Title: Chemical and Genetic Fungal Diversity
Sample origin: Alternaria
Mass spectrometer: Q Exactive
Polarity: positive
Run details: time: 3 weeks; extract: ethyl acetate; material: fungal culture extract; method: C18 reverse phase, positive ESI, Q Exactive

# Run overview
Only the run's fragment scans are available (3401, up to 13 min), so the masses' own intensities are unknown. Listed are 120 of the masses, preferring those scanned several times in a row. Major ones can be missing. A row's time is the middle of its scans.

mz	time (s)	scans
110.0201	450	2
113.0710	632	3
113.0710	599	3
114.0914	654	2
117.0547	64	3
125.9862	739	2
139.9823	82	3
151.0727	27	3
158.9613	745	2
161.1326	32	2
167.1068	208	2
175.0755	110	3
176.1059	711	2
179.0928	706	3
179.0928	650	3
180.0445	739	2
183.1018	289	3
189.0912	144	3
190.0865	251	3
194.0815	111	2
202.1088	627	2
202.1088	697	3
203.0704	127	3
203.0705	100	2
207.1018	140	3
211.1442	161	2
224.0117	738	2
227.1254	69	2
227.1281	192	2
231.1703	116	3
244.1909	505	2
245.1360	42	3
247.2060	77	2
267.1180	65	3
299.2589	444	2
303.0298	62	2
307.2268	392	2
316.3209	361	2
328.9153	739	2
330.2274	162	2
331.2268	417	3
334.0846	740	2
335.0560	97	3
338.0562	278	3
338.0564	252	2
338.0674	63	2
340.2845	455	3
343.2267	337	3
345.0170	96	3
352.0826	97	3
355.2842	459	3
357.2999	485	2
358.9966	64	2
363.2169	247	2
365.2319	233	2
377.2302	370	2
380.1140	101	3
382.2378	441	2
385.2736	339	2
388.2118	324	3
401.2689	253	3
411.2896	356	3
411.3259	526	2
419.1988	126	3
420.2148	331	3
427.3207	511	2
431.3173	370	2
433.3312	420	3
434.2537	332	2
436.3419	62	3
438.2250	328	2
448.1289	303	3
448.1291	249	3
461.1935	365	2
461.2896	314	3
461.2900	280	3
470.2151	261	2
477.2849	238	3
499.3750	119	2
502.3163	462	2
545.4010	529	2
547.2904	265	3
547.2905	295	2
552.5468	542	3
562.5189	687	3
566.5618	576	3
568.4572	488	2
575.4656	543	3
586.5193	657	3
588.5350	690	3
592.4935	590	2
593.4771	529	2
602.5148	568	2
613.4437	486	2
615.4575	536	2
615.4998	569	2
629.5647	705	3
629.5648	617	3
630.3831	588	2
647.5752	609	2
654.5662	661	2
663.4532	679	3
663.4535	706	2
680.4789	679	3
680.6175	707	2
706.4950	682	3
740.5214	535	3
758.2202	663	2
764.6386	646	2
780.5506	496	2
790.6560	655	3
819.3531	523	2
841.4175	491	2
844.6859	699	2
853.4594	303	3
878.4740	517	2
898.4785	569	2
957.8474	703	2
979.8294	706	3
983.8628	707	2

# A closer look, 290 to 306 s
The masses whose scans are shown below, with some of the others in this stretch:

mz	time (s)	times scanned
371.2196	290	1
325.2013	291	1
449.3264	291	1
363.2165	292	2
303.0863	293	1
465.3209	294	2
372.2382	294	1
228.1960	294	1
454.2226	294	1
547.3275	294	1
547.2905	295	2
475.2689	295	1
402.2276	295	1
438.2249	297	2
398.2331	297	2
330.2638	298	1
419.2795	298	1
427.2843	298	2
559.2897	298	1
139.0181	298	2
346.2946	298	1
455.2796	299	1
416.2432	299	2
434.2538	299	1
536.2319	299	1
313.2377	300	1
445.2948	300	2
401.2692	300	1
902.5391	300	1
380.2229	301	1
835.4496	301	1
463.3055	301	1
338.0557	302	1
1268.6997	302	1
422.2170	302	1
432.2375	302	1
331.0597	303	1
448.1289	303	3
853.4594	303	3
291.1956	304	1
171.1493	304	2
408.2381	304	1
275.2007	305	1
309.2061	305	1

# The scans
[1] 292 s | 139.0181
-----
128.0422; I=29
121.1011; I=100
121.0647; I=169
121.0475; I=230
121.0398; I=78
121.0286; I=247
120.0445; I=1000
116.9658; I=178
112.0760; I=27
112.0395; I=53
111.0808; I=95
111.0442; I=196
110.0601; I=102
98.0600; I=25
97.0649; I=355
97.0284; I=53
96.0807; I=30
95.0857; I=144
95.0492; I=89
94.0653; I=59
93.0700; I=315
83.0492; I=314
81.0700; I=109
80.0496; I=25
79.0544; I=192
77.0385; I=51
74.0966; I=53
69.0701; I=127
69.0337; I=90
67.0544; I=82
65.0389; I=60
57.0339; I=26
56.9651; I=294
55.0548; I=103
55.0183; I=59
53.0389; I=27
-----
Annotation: Reads as calcium adduct ion (CaC4H7N2O+). This scan alone may not settle the call. Confidence 0.77.

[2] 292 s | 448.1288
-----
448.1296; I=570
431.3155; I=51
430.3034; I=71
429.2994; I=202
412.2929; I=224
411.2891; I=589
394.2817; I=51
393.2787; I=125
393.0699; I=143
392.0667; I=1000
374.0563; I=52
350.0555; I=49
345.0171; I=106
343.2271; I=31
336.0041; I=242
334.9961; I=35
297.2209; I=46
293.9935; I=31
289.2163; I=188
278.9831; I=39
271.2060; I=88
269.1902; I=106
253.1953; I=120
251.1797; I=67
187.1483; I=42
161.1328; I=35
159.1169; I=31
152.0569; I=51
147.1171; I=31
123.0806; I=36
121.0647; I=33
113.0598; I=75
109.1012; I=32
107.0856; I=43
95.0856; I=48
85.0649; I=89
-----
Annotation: Neutral losses: C4H8 to 392.0667. Low-mass fragments fit 113.0598 C6H9O2+, 85.0649 C5H9O+.

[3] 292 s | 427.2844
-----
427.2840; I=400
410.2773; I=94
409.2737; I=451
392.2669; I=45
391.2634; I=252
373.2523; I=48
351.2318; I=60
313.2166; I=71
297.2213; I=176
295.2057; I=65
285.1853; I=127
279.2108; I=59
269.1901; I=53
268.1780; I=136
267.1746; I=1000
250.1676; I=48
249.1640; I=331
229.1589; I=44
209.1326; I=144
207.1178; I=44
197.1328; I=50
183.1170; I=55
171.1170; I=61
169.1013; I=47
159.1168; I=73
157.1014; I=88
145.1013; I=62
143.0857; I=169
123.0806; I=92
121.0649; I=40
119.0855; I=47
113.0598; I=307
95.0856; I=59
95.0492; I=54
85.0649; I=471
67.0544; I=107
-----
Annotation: Composition C27H39O4+; not identified further. Confidence 0.99. Likely class: Steroids and steroid derivatives.
Peak formulas, by exact mass:
  m/z 67.0544 C5H7+
  m/z 85.0649 C5H9O+
  m/z 95.0492 C6H7O+
  m/z 95.0856 C7H11+
  m/z 113.0598 C6H9O2+
  m/z 119.0855 C9H11+
  m/z 121.0649 C8H9O+
  m/z 123.0806 C8H11O+
  m/z 143.0857 C11H11+
  m/z 145.1013 C11H13+
  m/z 157.1014 C12H13+
  m/z 159.1168 C12H15+
  m/z 169.1013 C13H13+
  m/z 171.1170 C13H15+
  m/z 183.1170 C14H15+
  m/z 197.1328 C15H17+
  m/z 207.1178 C16H15+
  m/z 209.1326 C16H17+
  m/z 229.1589 C16H21O+ loss of C11H18O3
  m/z 249.1640 C19H21+ loss of C8H18O4
  m/z 267.1746 C19H23O+ loss of C8H16O3
  m/z 269.1901 C19H25O+ loss of C8H14O3
  m/z 279.2108 C21H27+ loss of C6H12O4
  m/z 285.1853 C19H25O2+ loss of C8H14O2
  m/z 295.2057 C21H27O+ loss of C6H12O3
  m/z 297.2213 C21H29O+ loss of C6H10O3
  m/z 313.2166 C21H29O2+ loss of C6H10O2
  m/z 351.2318 C24H31O2+ loss of C3H8O2
  m/z 373.2523 C27H33O+ loss of 3 H2O
  m/z 391.2634 C27H35O2+ loss of 2 H2O
  m/z 409.2737 C27H37O3+ loss of H2O
  m/z 427.2840 C27H39O4+ (precursor)

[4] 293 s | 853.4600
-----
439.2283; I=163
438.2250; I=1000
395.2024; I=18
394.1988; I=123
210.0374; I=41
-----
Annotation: Ion formula probably C48H66N2NaO10+. This ion alone may not settle the call. Confidence 0.66.
Peak formulas, by exact mass:
  m/z 210.0374 C7H9NNaO5+
  m/z 394.1988 C22H29NNaO4+
  m/z 438.2250 C24H33NNaO5+

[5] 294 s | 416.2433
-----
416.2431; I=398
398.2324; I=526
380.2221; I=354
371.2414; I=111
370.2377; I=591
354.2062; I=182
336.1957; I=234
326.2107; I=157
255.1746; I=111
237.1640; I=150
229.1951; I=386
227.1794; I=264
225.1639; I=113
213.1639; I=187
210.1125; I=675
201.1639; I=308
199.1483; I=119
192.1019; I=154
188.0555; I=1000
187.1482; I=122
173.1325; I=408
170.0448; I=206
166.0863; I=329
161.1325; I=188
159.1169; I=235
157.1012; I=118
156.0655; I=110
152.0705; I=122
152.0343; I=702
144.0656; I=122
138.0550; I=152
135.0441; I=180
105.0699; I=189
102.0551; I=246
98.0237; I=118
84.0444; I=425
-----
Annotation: Composition C24H34NO5+; not identified further. Confidence 1.00.
Peak formulas, by exact mass:
  m/z 84.0444 C4H6NO+
  m/z 98.0237 C4H4NO2+
  m/z 102.0551 C4H8NO2+
  m/z 105.0699 C8H9+
  m/z 135.0441 C8H7O2+
  m/z 138.0550 C7H8NO2+
  m/z 144.0656 C6H10NO3+
  m/z 152.0343 C7H6NO3+
  m/z 152.0705 C8H10NO2+
  m/z 156.0655 C7H10NO3+
  m/z 157.1012 C12H13+
  m/z 159.1169 C12H15+
  m/z 161.1325 C12H17+
  m/z 166.0863 C9H12NO2+
  m/z 170.0448 C7H8NO4+
  m/z 173.1325 C13H17+
  m/z 187.1482 C14H19+
  m/z 188.0555 C7H10NO5+
  m/z 192.1019 C11H14NO2+
  m/z 199.1483 C15H19+
  m/z 201.1639 C15H21+
  m/z 210.1125 C11H16NO3+
  m/z 213.1639 C16H21+
  m/z 225.1639 C17H21+ loss of C7H13NO5
  m/z 227.1794 C17H23+ loss of C7H11NO5
  m/z 229.1951 C17H25+ loss of C7H9NO5
  m/z 237.1640 C18H21+ loss of C6H13NO5
  m/z 255.1746 C18H23O+ loss of C6H11NO4
  m/z 326.2107 C21H28NO2+ loss of C3H6O3
  m/z 336.1957 C22H26NO2+
  m/z 354.2062 C22H28NO3+ loss of C2H6O2
  m/z 370.2377 C23H32NO3+ loss of CH2O2
  m/z 380.2221 C24H30NO3+ loss of 2 H2O
  m/z 398.2324 C24H32NO4+ loss of H2O
  m/z 416.2431 C24H34NO5+ (precursor)

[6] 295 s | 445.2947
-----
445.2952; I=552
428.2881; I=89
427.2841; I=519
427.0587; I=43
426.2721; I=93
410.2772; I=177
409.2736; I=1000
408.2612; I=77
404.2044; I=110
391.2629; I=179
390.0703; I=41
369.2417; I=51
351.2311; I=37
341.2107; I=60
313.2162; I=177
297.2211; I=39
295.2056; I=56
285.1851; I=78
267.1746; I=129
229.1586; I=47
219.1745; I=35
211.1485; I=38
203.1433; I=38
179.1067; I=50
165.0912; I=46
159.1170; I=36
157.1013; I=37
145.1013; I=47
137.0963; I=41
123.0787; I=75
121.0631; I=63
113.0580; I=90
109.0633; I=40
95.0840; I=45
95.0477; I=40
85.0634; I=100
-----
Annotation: Composition C27H41O5+; not identified further. Confidence 1.00.
Peak formulas, by exact mass:
  m/z 137.0963 C9H13O+
  m/z 145.1013 C11H13+
  m/z 165.0912 C10H13O2+
  m/z 179.1067 C11H15O2+
  m/z 229.1586 C16H21O+
  m/z 267.1746 C19H23O+ loss of C8H18O4
  m/z 285.1851 C19H25O2+ loss of C8H16O3
  m/z 295.2056 C21H27O+ loss of C6H14O4
  m/z 313.2162 C21H29O2+ loss of C6H12O3
  m/z 341.2107 C22H29O3+ loss of C5H12O2
  m/z 369.2417 C24H33O3+ loss of C3H8O2
  m/z 391.2629 C27H35O2+ loss of 3 H2O
  m/z 409.2736 C27H37O3+ loss of 2 H2O
  m/z 427.2841 C27H39O4+ loss of H2O
  m/z 445.2952 C27H41O5+ (precursor)

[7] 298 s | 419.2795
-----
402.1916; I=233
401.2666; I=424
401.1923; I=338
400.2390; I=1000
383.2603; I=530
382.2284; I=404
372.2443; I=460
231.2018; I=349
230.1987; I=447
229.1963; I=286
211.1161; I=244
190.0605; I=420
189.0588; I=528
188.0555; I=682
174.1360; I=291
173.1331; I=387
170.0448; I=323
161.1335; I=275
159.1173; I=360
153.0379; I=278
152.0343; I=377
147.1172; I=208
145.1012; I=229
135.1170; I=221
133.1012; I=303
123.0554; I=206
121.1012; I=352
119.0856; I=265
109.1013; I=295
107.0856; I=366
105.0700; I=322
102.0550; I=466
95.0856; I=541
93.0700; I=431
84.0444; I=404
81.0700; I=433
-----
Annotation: Ion formula probably C25H39O5+.

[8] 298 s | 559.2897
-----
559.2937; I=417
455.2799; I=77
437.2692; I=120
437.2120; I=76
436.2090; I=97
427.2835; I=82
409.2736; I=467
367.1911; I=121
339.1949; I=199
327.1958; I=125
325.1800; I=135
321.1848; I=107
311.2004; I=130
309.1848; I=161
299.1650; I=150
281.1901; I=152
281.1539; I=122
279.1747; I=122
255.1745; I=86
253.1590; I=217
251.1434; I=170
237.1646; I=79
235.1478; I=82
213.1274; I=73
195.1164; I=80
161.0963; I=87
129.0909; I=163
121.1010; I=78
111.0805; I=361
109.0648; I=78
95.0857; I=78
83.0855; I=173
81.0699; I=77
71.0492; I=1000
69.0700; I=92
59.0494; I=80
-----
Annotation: Candidate ion formulas, none certain: C31H43O9+ 0.77. If C31H43O9+: peaks explained: 455.2799 C28H39O5+, 437.2692 C28H37O4+, 427.2835 C27H39O4+, 409.2736 C27H37O3+, 367.1911 C23H27O4+, 339.1949 C22H27O3+, 327.1958 C21H27O3+, 325.1800 C21H25O3+, 321.1848 C22H25O2+, 311.2004 C21H27O2+, 309.1848 C21H25O2+, 299.1650 C19H23O3+, 281.1901 C20H25O+, 281.1539 C19H21O2+, 279.1747 C20H23O+, 255.1745 C18H23O+, 253.1590 C18H21O+, 251.1434 C18H19O+, 237.1646 C18H21+, 235.1478 C18H19+, 213.1274 C15H17O+, 195.1164 C15H15+, 161.0963 C11H13O+, 129.0909 C7H13O2+, 111.0805 C7H11O+, 109.0648 C7H9O+, 95.0857 C7H11+, 83.0855 C6H11+, 81.0699 C6H9+, 71.0492 C4H7O+, 69.0700 C5H9+, 59.0494 C3H7O+.

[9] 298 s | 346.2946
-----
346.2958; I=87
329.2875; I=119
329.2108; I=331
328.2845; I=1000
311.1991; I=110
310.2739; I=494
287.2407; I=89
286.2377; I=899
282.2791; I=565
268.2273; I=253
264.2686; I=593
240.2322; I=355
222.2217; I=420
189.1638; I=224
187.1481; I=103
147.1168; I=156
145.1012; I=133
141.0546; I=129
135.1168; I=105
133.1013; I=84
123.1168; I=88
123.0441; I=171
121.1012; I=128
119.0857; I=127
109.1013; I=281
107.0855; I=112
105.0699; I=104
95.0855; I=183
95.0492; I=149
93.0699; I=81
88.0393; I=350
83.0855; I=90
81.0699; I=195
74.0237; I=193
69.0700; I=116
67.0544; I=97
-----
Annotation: Likely formula C19H39NO4 ([M+H]+, ion C19H40NO4+). Confidence 0.86.
Peak formulas, by exact mass:
  m/z 67.0544 C5H7+
  m/z 69.0700 C5H9+
  m/z 74.0237 C2H4NO2+
  m/z 81.0699 C6H9+
  m/z 83.0855 C6H11+
  m/z 88.0393 C3H6NO2+
  m/z 93.0699 C7H9+
  m/z 95.0492 C6H7O+
  m/z 95.0855 C7H11+
  m/z 105.0699 C8H9+
  m/z 107.0855 C8H11+
  m/z 109.1013 C8H13+
  m/z 119.0857 C9H11+
  m/z 123.0441 C7H7O2+
  m/z 123.1168 C9H15+
  m/z 133.1013 C10H13+
  m/z 135.1168 C10H15+
  m/z 141.0546 C7H9O3+
  m/z 145.1012 C11H13+
  m/z 147.1168 C11H15+
  m/z 187.1481 C14H19+
  m/z 189.1638 C14H21+
  m/z 240.2322 C15H30NO+ loss of C4H10O3
  m/z 264.2686 C18H34N+
  m/z 268.2273 C16H30NO2+
  m/z 282.2791 C18H36NO+ loss of CH2O2 + H2O
  m/z 286.2377 C16H32NO3+ loss of C3H8O
  m/z 310.2739 C19H36NO2+ loss of 2 H2O
  m/z 328.2845 C19H38NO3+ loss of H2O
  m/z 346.2958 C19H40NO4+ (precursor)

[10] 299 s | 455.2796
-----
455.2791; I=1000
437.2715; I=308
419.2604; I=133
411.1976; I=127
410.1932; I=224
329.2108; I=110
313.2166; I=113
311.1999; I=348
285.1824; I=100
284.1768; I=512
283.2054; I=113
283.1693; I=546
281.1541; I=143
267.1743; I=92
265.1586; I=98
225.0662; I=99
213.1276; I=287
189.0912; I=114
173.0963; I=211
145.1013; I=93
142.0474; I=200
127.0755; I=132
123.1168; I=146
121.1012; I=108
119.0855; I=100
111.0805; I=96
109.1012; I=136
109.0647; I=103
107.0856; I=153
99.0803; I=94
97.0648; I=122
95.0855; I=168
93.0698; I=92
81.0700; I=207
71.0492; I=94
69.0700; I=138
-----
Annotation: Ion formula probably C28H39O5+. Confidence 0.77.
Peak formulas, by exact mass:
  m/z 69.0700 C5H9+
  m/z 71.0492 C4H7O+
  m/z 81.0700 C6H9+
  m/z 93.0698 C7H9+
  m/z 95.0855 C7H11+
  m/z 97.0648 C6H9O+
  m/z 99.0803 C6H11O+
  m/z 107.0856 C8H11+
  m/z 109.0647 C7H9O+
  m/z 109.1012 C8H13+
  m/z 111.0805 C7H11O+
  m/z 119.0855 C9H11+
  m/z 123.1168 C9H15+
  m/z 127.0755 C7H11O2+
  m/z 145.1013 C11H13+
  m/z 173.0963 C12H13O+
  m/z 189.0912 C12H13O2+
  m/z 213.1276 C15H17O+
  m/z 265.1586 C19H21O+ loss of C9H18O4
  m/z 267.1743 C19H23O+ loss of C9H16O4
  m/z 281.1541 C19H21O2+ loss of C9H18O3
  m/z 283.1693 C19H23O2+ loss of C9H16O3
  m/z 283.2054 C20H27O+ loss of C8H12O4
  m/z 284.1768 C19H24O2+•
  m/z 311.1999 C21H27O2+ loss of C7H12O3
  m/z 313.2166 C21H29O2+ loss of C7H10O3
  m/z 329.2108 C21H29O3+ loss of C7H10O2
  m/z 455.2791 C28H39O5+ (precursor)

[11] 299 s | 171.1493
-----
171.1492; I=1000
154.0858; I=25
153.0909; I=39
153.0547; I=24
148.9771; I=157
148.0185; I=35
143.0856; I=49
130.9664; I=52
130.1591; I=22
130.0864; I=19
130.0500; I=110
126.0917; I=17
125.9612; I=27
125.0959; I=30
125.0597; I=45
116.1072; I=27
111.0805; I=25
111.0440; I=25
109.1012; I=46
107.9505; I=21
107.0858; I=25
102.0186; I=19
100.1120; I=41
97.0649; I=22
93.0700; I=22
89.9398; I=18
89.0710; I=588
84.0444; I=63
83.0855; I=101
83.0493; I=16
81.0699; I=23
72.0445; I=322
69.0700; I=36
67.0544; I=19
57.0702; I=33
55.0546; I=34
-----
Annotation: Likely formula C9H18N2O ([M+H]+, ion C9H19N2O+). Confidence 0.92.
Candidates for C9H18N2O [M+H]+, with the chance of each:
  3-Cyclohexyl-1,1-dimethylurea, CN(C)C(=O)NC1CCCCC1 (0.14)
  other (0.86)
Peak formulas, by exact mass:
  m/z 55.0546 C4H7+ loss of C5H12N2O
  m/z 57.0702 C4H9+ loss of C5H10N2O
  m/z 69.0700 C5H9+ loss of C4H10N2O
  m/z 72.0445 C3H6NO+ loss of C6H13N
  m/z 83.0855 C6H11+ loss of C3H8N2O
  m/z 84.0444 C4H6NO+ loss of C5H13N
  m/z 89.0710 C3H9N2O+ loss of C6H10
  m/z 100.1120 C6H14N+ loss of C3H5NO
  m/z 107.0858 C8H11+
  m/z 109.1012 C8H13+ loss of CH6N2O
  m/z 111.0805 C7H11O+ loss of C2H8N2
  m/z 116.1072 C6H14NO+ loss of C3H5N
  m/z 125.0959 C8H13O+ loss of CH6N2
  m/z 171.1492 C9H19N2O+ (precursor)

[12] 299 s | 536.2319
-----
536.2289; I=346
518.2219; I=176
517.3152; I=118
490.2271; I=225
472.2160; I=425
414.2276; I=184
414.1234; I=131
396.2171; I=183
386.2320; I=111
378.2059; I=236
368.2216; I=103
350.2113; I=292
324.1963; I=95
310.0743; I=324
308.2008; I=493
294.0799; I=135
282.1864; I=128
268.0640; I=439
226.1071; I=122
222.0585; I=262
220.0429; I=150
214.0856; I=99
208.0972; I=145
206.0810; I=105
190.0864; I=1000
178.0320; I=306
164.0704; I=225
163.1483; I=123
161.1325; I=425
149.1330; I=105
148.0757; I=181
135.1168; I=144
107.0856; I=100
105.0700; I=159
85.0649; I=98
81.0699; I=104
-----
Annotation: Ion formula probably C27H38NO8S+. Confidence 0.77.
Peak formulas, by exact mass:
  m/z 81.0699 C6H9+
  m/z 85.0649 C5H9O+
  m/z 105.0700 C8H9+
  m/z 107.0856 C8H11+
  m/z 135.1168 C10H15+
  m/z 148.0757 C9H10NO+
  m/z 149.1330 C11H17+
  m/z 161.1325 C12H17+
  m/z 163.1483 C12H19+
  m/z 164.0704 C9H10NO2+
  m/z 178.0320 C9H8NOS+
  m/z 190.0864 C11H12NO2+
  m/z 206.0810 C11H12NO3+
  m/z 208.0972 C11H14NO3+
  m/z 214.0856 C13H12NO2+
  m/z 220.0429 C11H10NO2S+
  m/z 222.0585 C11H12NO2S+
  m/z 226.1071 C11H16NO4+
  m/z 268.0640 C12H14NO4S+
  m/z 294.0799 C14H16NO4S+
  m/z 308.2008 C21H26NO+
  m/z 310.0743 C14H16NO5S+
  m/z 324.1963 C21H26NO2+
  m/z 350.2113 C23H28NO2+ loss of C4H10O6S
  m/z 368.2216 C23H30NO3+ loss of C4H8O5S
  m/z 378.2059 C24H28NO3+
  m/z 386.2320 C23H32NO4+ loss of C4H6O4S
  m/z 396.2171 C24H30NO4+ loss of C3H8O4S
  m/z 414.1234 C18H24NO8S+ loss of C9H14
  m/z 414.2276 C24H32NO5+ loss of C3H6O3S
  m/z 472.2160 C26H34NO5S+ loss of CH2O2 + H2O
  m/z 490.2271 C26H36NO6S+ loss of CH2O2
  m/z 518.2219 C27H36NO7S+ loss of H2O
  m/z 536.2289 C27H38NO8S+ (precursor)

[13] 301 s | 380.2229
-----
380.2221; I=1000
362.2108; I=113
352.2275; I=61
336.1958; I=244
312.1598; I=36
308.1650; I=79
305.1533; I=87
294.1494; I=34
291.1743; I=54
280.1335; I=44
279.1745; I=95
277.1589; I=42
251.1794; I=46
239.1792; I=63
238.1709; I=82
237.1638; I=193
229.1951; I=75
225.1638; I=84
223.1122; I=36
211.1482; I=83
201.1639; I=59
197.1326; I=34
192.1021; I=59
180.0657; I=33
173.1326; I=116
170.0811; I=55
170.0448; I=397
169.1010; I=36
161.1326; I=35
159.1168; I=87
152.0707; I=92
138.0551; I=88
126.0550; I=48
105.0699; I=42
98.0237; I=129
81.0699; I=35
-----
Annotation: Ion formula probably C24H30NO3+. This scan alone may not settle the call. Confidence 0.89.
Peak formulas, by exact mass:
  m/z 81.0699 C6H9+
  m/z 98.0237 C4H4NO2+
  m/z 105.0699 C8H9+
  m/z 126.0550 C6H8NO2+
  m/z 138.0551 C7H8NO2+
  m/z 152.0707 C8H10NO2+
  m/z 159.1168 C12H15+
  m/z 161.1326 C12H17+
  m/z 169.1010 C13H13+
  m/z 170.0811 C8H12NO3+
  m/z 173.1326 C13H17+
  m/z 180.0657 C9H10NO3+
  m/z 192.1021 C11H14NO2+ loss of C13H16O
  m/z 197.1326 C15H17+ loss of C9H13NO3
  m/z 201.1639 C15H21+ loss of C9H9NO3
  m/z 211.1482 C16H19+ loss of C8H11NO3
  m/z 223.1122 C16H15O+ loss of C8H15NO2
  m/z 225.1638 C17H21+ loss of C7H9NO3
  m/z 229.1951 C17H25+ loss of C7H5NO3
  m/z 237.1638 C18H21+ loss of C6H9NO3
  m/z 238.1709 C18H22+•
  m/z 239.1792 C18H23+ loss of C6H7NO3
  m/z 251.1794 C19H23+ loss of C5H7NO3
  m/z 277.1589 C20H21O+ loss of C4H9NO2
  m/z 279.1745 C20H23O+ loss of C4H7NO2
  m/z 280.1335 C18H18NO2+ loss of C6H12O
  m/z 291.1743 C21H23O+ loss of C3H7NO2
  m/z 294.1494 C19H20NO2+ loss of C5H10O
  m/z 305.1533 C21H21O2+ loss of C3H9NO
  m/z 308.1650 C20H22NO2+ loss of C4H8O
  m/z 312.1598 C19H22NO3+ loss of C5H8
  m/z 336.1958 C22H26NO2+ loss of C2H4O
  m/z 352.2275 C23H30NO2+ loss of CO
  m/z 362.2108 C24H28NO2+ loss of H2O
  m/z 380.2221 C24H30NO3+ (precursor)

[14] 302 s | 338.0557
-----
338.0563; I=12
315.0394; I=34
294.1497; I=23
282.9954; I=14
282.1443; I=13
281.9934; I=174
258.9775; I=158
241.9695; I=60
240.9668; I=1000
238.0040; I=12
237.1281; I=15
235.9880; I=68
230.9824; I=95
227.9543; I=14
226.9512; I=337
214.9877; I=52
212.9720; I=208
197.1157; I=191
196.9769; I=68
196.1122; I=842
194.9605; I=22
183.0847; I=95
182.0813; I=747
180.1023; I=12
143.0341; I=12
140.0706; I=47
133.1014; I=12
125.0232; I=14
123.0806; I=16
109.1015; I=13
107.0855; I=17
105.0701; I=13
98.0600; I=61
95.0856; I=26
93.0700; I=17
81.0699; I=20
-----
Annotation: Likely inorganic or metal-containing ion. This scan alone may not settle the call. Confidence 0.78.

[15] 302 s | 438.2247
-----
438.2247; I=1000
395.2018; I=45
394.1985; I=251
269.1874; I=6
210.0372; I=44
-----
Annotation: Likely formula C24H33NO5 ([M+Na]+, ion C24H33NNaO5+). Confidence 0.96.
Peak formulas, by exact mass:
  m/z 210.0372 C7H9NNaO5+
  m/z 394.1985 C22H29NNaO4+ loss of C2H4O
  m/z 438.2247 C24H33NNaO5+ (precursor)

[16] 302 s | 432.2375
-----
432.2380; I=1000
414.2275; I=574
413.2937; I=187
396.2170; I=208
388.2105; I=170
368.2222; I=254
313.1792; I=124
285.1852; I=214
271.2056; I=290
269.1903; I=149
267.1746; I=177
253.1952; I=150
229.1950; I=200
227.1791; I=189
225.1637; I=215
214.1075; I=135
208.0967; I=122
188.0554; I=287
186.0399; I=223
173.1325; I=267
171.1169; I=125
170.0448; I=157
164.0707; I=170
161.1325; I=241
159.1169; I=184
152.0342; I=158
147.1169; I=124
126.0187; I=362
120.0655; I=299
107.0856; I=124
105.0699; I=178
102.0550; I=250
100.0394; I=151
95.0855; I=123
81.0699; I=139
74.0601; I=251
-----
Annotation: Ion formula probably C24H34NO6+. Confidence 0.82.
Peak formulas, by exact mass:
  m/z 74.0601 C3H8NO+
  m/z 81.0699 C6H9+
  m/z 95.0855 C7H11+
  m/z 100.0394 C4H6NO2+
  m/z 102.0550 C4H8NO2+
  m/z 105.0699 C8H9+
  m/z 107.0856 C8H11+
  m/z 120.0655 C4H10NO3+
  m/z 126.0187 C5H4NO3+
  m/z 147.1169 C11H15+
  m/z 152.0342 C7H6NO3+
  m/z 159.1169 C12H15+
  m/z 161.1325 C12H17+
  m/z 164.0707 C9H10NO2+
  m/z 170.0448 C7H8NO4+
  m/z 171.1169 C13H15+
  m/z 173.1325 C13H17+
  m/z 186.0399 C7H8NO5+
  m/z 188.0554 C7H10NO5+
  m/z 208.0967 C11H14NO3+
  m/z 214.1075 C10H16NO4+
  m/z 225.1637 C17H21+
  m/z 227.1791 C17H23+
  m/z 229.1950 C17H25+
  m/z 253.1952 C19H25+ loss of C5H9NO6
  m/z 267.1746 C19H23O+ loss of C5H11NO5
  m/z 269.1903 C19H25O+ loss of C5H9NO5
  m/z 271.2056 C19H27O+ loss of C5H7NO5
  m/z 285.1852 C19H25O2+ loss of C5H9NO4
  m/z 313.1792 C20H25O3+ loss of C4H9NO3
  m/z 368.2222 C23H30NO3+ loss of CH2O2 + H2O
  m/z 396.2170 C24H30NO4+ loss of 2 H2O
  m/z 414.2275 C24H32NO5+ loss of H2O
  m/z 432.2380 C24H34NO6+ (precursor)

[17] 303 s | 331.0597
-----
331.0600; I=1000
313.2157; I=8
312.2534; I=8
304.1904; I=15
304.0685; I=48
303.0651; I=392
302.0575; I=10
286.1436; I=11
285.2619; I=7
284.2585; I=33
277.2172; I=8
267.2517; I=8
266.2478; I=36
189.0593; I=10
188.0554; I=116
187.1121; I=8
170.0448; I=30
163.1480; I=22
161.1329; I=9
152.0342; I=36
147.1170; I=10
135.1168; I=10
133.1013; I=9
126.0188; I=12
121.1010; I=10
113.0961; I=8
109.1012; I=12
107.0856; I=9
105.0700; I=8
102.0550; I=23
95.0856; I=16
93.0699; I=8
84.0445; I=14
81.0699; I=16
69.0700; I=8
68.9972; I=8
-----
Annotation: Ion formula probably C20H11O5+. This scan alone may not settle the call. Confidence 0.76.
Candidates for C20H10O5 [M+H]+, with the chance of each:
  O=C1C(O)=c2c(c3ccc(=O)c4c(O)ccc2c4-3)-c2cccc(O)c21 (0.18)
  other (0.82)
Peak formulas, by exact mass:
  m/z 303.0651 C19H11O4+ loss of CO
  m/z 331.0600 C20H11O5+ (precursor)

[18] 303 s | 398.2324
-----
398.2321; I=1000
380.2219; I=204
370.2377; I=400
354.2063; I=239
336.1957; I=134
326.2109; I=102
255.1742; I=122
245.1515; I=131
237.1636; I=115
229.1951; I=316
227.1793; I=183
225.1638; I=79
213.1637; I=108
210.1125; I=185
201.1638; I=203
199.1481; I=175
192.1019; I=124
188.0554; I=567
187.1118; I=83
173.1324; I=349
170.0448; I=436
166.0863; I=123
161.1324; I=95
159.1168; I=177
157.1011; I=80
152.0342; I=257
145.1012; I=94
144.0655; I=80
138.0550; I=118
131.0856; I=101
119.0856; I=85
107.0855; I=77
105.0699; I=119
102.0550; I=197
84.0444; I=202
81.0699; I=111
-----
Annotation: Likely formula C24H31NO4 ([M+H]+, ion C24H32NO4+). Confidence 0.90.
Candidates for C24H31NO4 [M+H]+, with the chance of each:
  Altercrasin E, CC=CC1C=C2C=CC3CC(C)CCC3C2(C)C(=O)C12C(=O)NC(C(C)O)C2=O (0.15)
  CC=CC=CC1C=CC2CC(C)C=CC2C1(C)C(O)=C1C(=O)NC(C(C)O)C1=O (in silico) (0.10)
  other (0.75)
Peak formulas, by exact mass:
  m/z 81.0699 C6H9+
  m/z 84.0444 C4H6NO+
  m/z 102.0550 C4H8NO2+
  m/z 105.0699 C8H9+
  m/z 107.0855 C8H11+
  m/z 119.0856 C9H11+
  m/z 131.0856 C10H11+
  m/z 138.0550 C7H8NO2+
  m/z 144.0655 C6H10NO3+
  m/z 145.1012 C11H13+
  m/z 152.0342 C7H6NO3+
  m/z 157.1011 C12H13+
  m/z 159.1168 C12H15+
  m/z 161.1324 C12H17+
  m/z 166.0863 C9H12NO2+
  m/z 170.0448 C7H8NO4+
  m/z 173.1324 C13H17+
  m/z 187.1118 C13H15O+
  m/z 192.1019 C11H14NO2+
  m/z 199.1481 C15H19+ loss of C9H13NO4
  m/z 201.1638 C15H21+ loss of C9H11NO4
  m/z 210.1125 C11H16NO3+ loss of C13H16O
  m/z 213.1637 C16H21+ loss of C8H11NO4
  m/z 225.1638 C17H21+ loss of C7H11NO4
  m/z 227.1793 C17H23+ loss of C7H9NO4
  m/z 229.1951 C17H25+ loss of C7H7NO4
  m/z 237.1636 C18H21+ loss of C6H11NO4
  m/z 255.1742 C18H23O+ loss of C6H9NO3
  m/z 326.2109 C21H28NO2+ loss of C3H4O2
  m/z 336.1957 C22H26NO2+ loss of C2H6O2
  m/z 354.2063 C22H28NO3+ loss of C2H4O
  m/z 370.2377 C23H32NO3+ loss of CO
  m/z 380.2219 C24H30NO3+ loss of H2O
  m/z 398.2321 C24H32NO4+ (precursor)

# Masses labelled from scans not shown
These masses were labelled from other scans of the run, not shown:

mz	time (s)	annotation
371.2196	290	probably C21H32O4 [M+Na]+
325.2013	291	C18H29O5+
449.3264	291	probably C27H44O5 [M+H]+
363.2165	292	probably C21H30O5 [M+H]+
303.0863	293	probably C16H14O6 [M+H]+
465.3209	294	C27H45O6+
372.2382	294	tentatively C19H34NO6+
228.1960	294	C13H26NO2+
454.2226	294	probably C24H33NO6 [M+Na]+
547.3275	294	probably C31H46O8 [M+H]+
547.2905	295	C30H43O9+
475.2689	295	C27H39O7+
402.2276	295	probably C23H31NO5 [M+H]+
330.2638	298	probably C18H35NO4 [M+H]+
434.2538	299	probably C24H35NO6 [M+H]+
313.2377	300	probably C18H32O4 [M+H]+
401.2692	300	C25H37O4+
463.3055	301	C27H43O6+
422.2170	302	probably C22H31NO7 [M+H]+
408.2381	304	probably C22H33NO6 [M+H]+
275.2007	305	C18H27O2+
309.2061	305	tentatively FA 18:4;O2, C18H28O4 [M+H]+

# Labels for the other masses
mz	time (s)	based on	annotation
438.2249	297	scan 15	probably C24H33NO5 [M+Na]+
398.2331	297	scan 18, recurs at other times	probably C24H31NO4 [M+H]+ (perhaps background, or a peak's tail)
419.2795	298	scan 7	tentatively C25H39O5+
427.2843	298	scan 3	C27H39O4+
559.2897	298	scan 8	unknown
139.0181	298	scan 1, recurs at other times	probably a calcium adduct ion (perhaps background, or a peak's tail)
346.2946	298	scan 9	probably C19H39NO4 [M+H]+
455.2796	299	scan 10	tentatively C28H39O5+
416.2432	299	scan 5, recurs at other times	C24H34NO5+ (perhaps background, or a peak's tail)
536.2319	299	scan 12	tentatively C27H38NO8S+
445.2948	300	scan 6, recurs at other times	C27H41O5+ (perhaps background, or a peak's tail)
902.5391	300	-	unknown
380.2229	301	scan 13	tentatively C24H30NO3+
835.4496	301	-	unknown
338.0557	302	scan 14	probably an inorganic or metal-containing ion
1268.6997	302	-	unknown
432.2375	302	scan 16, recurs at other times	tentatively C24H34NO6+ (perhaps background, or a peak's tail)
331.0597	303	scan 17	tentatively C20H11O5+
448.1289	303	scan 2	unknown
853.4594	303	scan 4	tentatively C48H66N2NaO10+
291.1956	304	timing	probably [M+H-H2O]+ of the molecule that gives 309.2061 (tentatively FA 18:4;O2)
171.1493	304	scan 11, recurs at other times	probably C9H18N2O [M+H]+ (perhaps background, or a peak's tail)

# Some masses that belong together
- At 305 s, 2 masses probably come from one molecule, tentatively FA 18:4;O2 (C18H28O4): 309.2061 [M+H]+ and 291.1956 [M+H-H2O]+.